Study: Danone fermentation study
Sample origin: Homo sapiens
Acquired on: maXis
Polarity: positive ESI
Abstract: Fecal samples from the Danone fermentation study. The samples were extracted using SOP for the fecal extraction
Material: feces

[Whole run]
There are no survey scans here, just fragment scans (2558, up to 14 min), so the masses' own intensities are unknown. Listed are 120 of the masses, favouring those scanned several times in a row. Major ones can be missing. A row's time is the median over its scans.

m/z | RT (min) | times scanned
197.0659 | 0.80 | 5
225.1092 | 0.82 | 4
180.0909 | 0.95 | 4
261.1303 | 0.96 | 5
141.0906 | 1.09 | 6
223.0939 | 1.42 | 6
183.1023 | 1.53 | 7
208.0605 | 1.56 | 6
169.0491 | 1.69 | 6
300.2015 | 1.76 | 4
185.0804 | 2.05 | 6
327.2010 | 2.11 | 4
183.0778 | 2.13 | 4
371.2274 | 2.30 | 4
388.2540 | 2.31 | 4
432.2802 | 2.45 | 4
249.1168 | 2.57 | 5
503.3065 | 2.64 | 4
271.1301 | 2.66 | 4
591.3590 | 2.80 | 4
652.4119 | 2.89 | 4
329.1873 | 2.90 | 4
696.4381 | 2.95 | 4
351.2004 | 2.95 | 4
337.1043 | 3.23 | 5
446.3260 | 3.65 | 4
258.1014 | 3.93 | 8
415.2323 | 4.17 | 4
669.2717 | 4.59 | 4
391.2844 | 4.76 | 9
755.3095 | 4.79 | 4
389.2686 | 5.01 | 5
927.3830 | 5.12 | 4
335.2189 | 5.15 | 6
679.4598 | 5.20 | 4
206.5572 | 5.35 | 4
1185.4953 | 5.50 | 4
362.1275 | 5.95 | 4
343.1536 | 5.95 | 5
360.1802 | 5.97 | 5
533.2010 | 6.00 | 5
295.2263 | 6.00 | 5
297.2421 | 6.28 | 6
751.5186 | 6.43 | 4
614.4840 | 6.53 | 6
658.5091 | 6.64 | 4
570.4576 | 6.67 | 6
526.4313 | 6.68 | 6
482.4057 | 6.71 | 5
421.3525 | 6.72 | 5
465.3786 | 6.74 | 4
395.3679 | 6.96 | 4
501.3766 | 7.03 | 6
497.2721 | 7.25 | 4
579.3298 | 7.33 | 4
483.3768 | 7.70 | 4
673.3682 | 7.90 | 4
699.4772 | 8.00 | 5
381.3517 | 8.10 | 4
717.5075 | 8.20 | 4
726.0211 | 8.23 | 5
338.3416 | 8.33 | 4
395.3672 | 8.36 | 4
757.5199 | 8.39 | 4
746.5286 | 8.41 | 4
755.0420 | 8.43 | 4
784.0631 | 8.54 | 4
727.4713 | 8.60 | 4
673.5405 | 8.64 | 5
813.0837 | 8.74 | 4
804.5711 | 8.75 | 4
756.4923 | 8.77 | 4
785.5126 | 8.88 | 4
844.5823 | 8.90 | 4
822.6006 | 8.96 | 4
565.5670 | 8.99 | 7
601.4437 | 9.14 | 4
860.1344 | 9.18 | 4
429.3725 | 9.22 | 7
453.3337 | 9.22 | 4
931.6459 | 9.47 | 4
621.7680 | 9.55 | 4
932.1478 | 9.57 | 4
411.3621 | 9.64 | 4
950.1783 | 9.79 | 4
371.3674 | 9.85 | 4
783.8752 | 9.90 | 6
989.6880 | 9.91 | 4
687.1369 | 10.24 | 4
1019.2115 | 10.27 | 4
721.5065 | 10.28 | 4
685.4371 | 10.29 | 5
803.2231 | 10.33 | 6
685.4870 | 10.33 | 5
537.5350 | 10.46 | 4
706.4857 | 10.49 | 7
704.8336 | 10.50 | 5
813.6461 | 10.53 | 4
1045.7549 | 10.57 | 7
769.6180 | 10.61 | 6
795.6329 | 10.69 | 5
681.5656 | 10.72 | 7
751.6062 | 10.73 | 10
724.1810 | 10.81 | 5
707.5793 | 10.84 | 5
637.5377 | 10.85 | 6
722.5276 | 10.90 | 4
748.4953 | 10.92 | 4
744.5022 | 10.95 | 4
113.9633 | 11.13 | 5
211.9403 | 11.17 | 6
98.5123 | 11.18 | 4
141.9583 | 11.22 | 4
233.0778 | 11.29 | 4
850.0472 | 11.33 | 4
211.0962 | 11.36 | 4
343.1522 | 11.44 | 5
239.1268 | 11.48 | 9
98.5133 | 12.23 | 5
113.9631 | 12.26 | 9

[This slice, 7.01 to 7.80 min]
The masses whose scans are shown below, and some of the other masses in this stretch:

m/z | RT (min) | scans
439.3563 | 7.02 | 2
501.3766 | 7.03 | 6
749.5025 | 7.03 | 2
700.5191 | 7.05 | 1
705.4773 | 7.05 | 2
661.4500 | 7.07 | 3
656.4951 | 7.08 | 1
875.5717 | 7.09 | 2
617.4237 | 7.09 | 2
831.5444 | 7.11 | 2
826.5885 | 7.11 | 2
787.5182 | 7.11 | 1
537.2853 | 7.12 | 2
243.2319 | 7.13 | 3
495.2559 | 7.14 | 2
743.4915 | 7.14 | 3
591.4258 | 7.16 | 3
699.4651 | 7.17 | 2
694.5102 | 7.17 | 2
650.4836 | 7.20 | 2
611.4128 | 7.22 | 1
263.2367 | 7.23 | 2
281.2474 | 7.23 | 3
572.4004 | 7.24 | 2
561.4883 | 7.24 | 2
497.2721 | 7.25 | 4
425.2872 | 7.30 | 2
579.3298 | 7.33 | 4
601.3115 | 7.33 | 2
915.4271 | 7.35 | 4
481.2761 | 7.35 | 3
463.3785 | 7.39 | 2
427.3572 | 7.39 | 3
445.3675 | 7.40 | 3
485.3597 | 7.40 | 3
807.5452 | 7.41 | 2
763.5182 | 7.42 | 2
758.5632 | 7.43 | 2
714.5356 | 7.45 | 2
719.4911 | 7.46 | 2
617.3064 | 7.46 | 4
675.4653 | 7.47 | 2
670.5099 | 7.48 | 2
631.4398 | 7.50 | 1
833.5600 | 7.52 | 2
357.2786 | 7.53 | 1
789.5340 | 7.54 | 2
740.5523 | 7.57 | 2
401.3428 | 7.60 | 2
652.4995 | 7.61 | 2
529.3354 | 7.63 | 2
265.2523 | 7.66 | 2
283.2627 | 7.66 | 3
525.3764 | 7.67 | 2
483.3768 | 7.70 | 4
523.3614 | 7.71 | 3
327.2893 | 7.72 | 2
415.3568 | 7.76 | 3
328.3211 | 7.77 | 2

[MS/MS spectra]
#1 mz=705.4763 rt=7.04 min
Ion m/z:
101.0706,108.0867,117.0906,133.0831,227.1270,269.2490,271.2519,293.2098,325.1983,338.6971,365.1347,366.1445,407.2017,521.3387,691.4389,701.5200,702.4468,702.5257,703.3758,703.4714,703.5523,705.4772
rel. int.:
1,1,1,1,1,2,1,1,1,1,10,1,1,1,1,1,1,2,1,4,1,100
Fragments with one fitting formula: 117.0906 C6H13O2+, 101.0706 C4H9N2O+.

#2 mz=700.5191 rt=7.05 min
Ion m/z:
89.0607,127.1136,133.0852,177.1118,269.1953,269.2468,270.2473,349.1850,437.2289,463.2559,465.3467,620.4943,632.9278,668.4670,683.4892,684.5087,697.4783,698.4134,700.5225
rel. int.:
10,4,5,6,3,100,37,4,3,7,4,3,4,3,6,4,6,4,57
Fragments with one fitting formula: 133.0852 C6H13O3+. Tentative formulas, best first: C39H76NO5P2+, score 0.10.

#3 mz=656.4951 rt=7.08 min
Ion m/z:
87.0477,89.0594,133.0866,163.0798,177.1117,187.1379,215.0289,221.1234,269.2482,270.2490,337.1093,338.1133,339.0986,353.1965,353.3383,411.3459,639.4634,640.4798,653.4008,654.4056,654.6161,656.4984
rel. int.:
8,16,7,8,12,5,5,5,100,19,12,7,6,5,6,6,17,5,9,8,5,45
Ion formula probably C33H70NO11+. This spectrum alone may not be enough to confirm it.

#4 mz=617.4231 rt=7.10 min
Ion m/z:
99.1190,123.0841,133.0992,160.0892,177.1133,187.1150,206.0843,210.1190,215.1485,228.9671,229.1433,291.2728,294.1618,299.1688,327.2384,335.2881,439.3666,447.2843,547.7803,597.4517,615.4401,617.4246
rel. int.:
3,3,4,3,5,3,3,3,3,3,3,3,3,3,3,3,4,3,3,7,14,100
No annotation.

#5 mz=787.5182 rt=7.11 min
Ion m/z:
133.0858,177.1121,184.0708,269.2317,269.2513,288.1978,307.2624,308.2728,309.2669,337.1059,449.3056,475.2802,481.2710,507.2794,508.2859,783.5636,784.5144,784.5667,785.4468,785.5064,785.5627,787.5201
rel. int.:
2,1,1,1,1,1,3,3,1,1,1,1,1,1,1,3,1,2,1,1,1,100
Fragments with one fitting formula: 133.0858 C6H13O3+. Commonly read as 133.0858 (polyethylene glycol unit), though other structures fit.

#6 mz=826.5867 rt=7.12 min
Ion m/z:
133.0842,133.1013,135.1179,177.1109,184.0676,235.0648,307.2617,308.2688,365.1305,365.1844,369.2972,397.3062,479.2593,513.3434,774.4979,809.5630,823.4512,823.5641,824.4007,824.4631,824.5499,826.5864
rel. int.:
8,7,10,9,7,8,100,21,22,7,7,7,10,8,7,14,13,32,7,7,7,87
Fragments with one fitting formula: 133.1013 C10H13+.

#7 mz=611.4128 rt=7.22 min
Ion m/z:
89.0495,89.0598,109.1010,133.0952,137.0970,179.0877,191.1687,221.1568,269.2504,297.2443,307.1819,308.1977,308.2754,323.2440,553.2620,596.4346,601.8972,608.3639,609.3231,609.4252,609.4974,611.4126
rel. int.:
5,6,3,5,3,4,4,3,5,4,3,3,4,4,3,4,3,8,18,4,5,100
Fragments with one fitting formula: 109.1010 C8H13+, 89.0598 C4H9O2+. Commonly read as 89.0598 (polyethylene glycol unit), though other structures fit.

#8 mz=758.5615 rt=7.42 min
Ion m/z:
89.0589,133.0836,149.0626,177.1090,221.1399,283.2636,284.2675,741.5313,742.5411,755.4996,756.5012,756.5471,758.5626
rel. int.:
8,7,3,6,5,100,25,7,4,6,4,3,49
Ion formula probably C38H80NO13+. This spectrum alone may not be enough to confirm it.

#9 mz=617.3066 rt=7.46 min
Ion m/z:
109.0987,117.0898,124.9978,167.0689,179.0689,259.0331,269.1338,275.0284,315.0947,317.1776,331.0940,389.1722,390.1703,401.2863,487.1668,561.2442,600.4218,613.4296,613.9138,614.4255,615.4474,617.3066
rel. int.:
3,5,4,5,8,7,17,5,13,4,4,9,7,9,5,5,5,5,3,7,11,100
Losses from the precursor: C4H8 to 561.2442.

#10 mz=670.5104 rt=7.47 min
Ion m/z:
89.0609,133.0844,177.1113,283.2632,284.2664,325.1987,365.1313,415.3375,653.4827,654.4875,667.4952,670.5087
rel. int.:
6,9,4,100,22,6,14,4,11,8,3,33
Ion formula probably C34H72NO11+. This spectrum alone may not be enough to confirm it.
Peaks:
- 283.2632 C18H35O2+
- 653.4827 C34H69O11+ (loss of NH3)
- 670.5087 C34H72NO11+ (precursor)
Possible structures for C34H68O11 [M+NH4]+ (probability):
- C=COCCOCCOCCOCCOCCOCCOCCOCCOCCOCCOCCCCCCCCCCCC, p=12%
- not listed, p=88%

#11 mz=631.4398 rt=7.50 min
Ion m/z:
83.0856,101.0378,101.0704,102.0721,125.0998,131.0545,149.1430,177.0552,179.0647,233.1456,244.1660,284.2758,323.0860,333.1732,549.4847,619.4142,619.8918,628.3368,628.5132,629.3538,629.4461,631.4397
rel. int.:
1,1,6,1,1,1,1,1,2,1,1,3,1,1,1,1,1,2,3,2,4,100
Fragments with one fitting formula: 101.0704 C4H9N2O+, 83.0856 C6H11+.

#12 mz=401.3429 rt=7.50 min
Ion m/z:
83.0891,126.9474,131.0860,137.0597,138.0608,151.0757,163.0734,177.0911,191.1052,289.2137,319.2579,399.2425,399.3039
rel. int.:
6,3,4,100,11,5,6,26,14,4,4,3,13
Ion formula probably C27H45O2+. A better scan would help confirm this.
Peaks:
- 137.0597 C8H9O2+
- 151.0757 C9H11O2+
- 177.0911 C11H13O2+

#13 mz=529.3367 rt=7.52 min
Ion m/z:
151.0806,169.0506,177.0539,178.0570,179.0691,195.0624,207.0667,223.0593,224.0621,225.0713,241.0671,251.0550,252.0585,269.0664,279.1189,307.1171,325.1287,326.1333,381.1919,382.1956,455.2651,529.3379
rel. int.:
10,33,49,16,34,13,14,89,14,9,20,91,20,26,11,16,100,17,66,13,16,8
Ion formula probably C28H49O9+. A better scan would help confirm this.

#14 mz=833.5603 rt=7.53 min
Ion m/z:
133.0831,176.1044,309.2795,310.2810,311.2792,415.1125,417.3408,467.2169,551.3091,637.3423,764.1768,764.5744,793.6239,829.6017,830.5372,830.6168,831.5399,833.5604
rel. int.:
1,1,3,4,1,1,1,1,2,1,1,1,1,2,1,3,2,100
Ion formula probably C42H82NaO14+. This ion alone may not settle the call.

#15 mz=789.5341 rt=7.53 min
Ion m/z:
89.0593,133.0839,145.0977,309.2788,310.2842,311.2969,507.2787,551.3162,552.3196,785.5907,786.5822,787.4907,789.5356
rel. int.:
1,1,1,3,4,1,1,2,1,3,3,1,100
Ion formula C40H78NaO13+; adduct and structure open. This ion alone may not settle the call.

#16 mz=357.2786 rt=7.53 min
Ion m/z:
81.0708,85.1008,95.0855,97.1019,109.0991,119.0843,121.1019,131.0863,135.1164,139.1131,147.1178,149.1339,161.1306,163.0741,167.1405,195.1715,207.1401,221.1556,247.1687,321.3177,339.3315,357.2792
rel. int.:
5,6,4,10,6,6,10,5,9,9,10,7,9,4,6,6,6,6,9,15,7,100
Ion formula C24H37O2+; adduct and structure open.

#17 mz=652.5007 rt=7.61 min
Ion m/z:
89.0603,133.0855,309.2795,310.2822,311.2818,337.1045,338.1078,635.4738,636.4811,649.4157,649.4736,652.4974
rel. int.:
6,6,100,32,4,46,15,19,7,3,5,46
Ion formula C34H70NO10+; adduct and structure open.

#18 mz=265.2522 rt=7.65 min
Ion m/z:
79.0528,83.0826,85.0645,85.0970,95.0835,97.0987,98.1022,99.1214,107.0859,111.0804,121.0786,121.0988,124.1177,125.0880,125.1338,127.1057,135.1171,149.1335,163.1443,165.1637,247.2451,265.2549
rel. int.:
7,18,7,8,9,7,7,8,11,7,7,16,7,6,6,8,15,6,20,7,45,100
Fragments with one fitting formula: 165.1637 C12H21+, 135.1171 C10H15+, 111.0804 C7H11O+, 85.0645 C5H9O+.

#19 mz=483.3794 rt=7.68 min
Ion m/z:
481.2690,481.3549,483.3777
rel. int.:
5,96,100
Ion formula probably C30H52NaO3+. A better scan would help confirm this.

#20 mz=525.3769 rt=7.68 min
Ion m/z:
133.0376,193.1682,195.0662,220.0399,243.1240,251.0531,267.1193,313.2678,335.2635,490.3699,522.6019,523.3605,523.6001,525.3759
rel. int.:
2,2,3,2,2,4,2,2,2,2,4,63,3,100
Ion formula C28H54NaO7+; adduct and structure open. A better scan would help confirm this.

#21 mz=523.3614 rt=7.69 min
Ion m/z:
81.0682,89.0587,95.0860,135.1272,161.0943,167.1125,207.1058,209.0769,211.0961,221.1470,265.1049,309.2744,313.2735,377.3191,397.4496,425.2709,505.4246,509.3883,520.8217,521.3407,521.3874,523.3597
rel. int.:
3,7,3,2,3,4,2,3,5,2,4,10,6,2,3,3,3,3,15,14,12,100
Ion formula probably C30H51O7+. A better scan would help confirm this.

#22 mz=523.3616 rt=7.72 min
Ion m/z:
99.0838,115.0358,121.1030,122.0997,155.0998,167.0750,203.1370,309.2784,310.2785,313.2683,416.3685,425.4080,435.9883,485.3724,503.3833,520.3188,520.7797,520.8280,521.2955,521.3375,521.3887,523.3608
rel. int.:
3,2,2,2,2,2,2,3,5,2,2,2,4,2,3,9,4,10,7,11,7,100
Ion formula probably C30H51O7+. A better scan would help confirm this.

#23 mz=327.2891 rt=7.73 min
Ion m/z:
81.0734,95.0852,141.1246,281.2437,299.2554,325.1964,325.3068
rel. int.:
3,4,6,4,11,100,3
Ion formula probably C20H39O3+. A better scan would help confirm this. Much of the strong signal is not assigned to this ion.

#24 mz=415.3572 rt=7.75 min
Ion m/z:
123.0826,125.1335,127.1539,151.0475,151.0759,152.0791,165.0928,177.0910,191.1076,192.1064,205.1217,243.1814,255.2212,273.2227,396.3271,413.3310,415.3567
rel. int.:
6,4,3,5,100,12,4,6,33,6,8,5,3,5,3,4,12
Ion formula probably C28H47O2+. A better scan would help confirm this.
Peaks:
- 151.0759 C9H11O2+
- 177.0910 C11H13O2+
- 205.1217 C13H17O2+
- 415.3567 C28H47O2+ (precursor)
Possible structures for C28H46O2 [M+H]+ (probability):
- CC(C)=CCCC(C)CCCC(C)CCCC1(C)CCc2cc(O)c(C)c(C)c2O1, p=5%
- CC(C)=CCCC(C)CCCC(C)CCCC1(C)CCc2c(C)c(O)cc(C)c2O1, p=3%
- CC(=CCCC1(C)CCc2cc(O)c(C)c(C)c2O1)CCCC(C)CCCC(C)C, p=3%
- CC(=CCCC(C)CCCC1(C)CCc2c(C)c(O)cc(C)c2O1)CCCC(C)C, p=3%
- CC(=CCCC(C)CCCC1(C)CCc2cc(O)c(C)c(C)c2O1)CCCC(C)C, p=3%
- not listed, p=83%

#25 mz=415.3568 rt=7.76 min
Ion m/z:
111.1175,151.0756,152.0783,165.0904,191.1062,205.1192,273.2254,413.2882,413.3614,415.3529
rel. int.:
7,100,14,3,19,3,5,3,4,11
Ion formula probably C28H47O2+. A better scan would help confirm this.
Peaks:
- 111.1175 C8H15+
- 151.0756 C9H11O2+
- 191.1062 C12H15O2+
- 415.3529 C28H47O2+ (precursor)
Possible structures for C28H46O2 [M+H]+ (probability):
- CC(C)=CCCC(C)CCCC(C)CCCC1(C)CCc2cc(O)c(C)c(C)c2O1, p=5%
- CC(C)=CCCC(C)CCCC(C)CCCC1(C)CCc2c(C)c(O)cc(C)c2O1, p=3%
- CC(=CCCC1(C)CCc2cc(O)c(C)c(C)c2O1)CCCC(C)CCCC(C)C, p=3%
- CC(=CCCC(C)CCCC1(C)CCc2c(C)c(O)cc(C)c2O1)CCCC(C)C, p=3%
- CC(=CCCC(C)CCCC1(C)CCc2cc(O)c(C)c(C)c2O1)CCCC(C)C, p=3%
- not listed, p=83%

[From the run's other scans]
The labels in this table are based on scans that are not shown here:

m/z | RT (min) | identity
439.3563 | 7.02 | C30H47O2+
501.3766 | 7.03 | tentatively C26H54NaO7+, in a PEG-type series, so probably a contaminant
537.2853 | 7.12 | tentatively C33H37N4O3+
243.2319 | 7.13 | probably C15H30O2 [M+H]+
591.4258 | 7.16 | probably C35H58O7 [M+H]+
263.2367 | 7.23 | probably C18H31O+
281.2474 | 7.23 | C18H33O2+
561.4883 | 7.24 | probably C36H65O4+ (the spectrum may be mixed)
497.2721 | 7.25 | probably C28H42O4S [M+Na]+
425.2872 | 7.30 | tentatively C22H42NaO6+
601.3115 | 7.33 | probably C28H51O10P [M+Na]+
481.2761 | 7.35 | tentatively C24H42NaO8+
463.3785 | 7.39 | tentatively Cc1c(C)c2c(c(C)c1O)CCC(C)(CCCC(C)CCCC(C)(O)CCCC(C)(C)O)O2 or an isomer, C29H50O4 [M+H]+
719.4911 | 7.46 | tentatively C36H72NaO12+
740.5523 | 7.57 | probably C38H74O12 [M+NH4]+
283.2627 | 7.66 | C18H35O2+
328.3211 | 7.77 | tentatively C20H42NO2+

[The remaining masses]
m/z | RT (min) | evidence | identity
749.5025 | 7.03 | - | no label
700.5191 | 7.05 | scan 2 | no label
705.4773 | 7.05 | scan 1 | no label
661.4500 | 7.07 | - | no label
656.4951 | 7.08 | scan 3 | tentatively C33H70NO11+
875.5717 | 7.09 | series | likely an ethoxylated polymer, in a series with steps of C2H4O
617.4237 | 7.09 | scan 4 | no label
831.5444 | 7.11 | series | likely an ethoxylated polymer, in a series with steps of C2H4O
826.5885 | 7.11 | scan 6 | no label
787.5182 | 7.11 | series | likely an ethoxylated polymer, in a series with steps of C2H4O
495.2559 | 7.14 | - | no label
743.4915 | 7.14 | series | likely an ethoxylated polymer, in a series with steps of C2H4O
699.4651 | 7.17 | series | likely an ethoxylated polymer, in a series with steps of C2H4O
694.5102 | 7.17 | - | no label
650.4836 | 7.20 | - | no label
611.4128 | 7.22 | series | likely an ethoxylated polymer, in a series with steps of C2H4O
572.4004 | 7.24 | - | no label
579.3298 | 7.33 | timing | probably [M+H]+ of the molecule that gives 601.3115 (C28H51O10P)
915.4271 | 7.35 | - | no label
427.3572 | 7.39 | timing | probably [M+H-2H2O]+ of the molecule that gives 463.3785 (C29H50O4)
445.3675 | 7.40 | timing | probably [M+H-H2O]+ of the molecule that gives 463.3785 (C29H50O4)
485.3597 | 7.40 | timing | probably [M+Na]+ of the molecule that gives 463.3785 (C29H50O4)
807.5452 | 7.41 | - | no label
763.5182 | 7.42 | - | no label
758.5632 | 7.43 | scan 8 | tentatively C38H80NO13+
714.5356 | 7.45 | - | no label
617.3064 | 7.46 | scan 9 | no label
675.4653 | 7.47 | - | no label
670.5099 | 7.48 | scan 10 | tentatively C34H72NO11+
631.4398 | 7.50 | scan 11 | no label
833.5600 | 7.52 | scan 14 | tentatively C42H82NaO14+
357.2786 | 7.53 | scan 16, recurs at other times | probably C24H37O2+ (perhaps background, or a peak's tail)
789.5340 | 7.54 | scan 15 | probably C40H78NaO13+
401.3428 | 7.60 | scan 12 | tentatively C27H45O2+
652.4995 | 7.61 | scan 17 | probably C34H70NO10+
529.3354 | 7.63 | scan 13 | tentatively C28H49O9+
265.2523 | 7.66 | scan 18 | no label
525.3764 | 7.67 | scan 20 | probably C28H54NaO7+
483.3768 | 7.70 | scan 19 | tentatively C30H52NaO3+
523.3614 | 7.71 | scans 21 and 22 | tentatively C30H51O7+
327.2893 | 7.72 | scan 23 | tentatively C20H39O3+ (the spectrum may be mixed)
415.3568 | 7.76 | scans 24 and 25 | tentatively C28H47O2+

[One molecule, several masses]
- At 7.33 min, 2 masses probably come from one molecule, C28H51O10P: 601.3115 [M+Na]+ and 579.3298 [M+H]+.
- At 7.39 min, 4 masses probably come from one molecule, tentatively Cc1c(C)c2c(c(C)c1O)CCC(C)(CCCC(C)CCCC(C)(O)CCCC(C)(C)O)O2 or an isomer (C29H50O4): 463.3785 [M+H]+, 485.3597 [M+Na]+, 445.3675 [M+H-H2O]+ and 427.3572 [M+H-2H2O]+.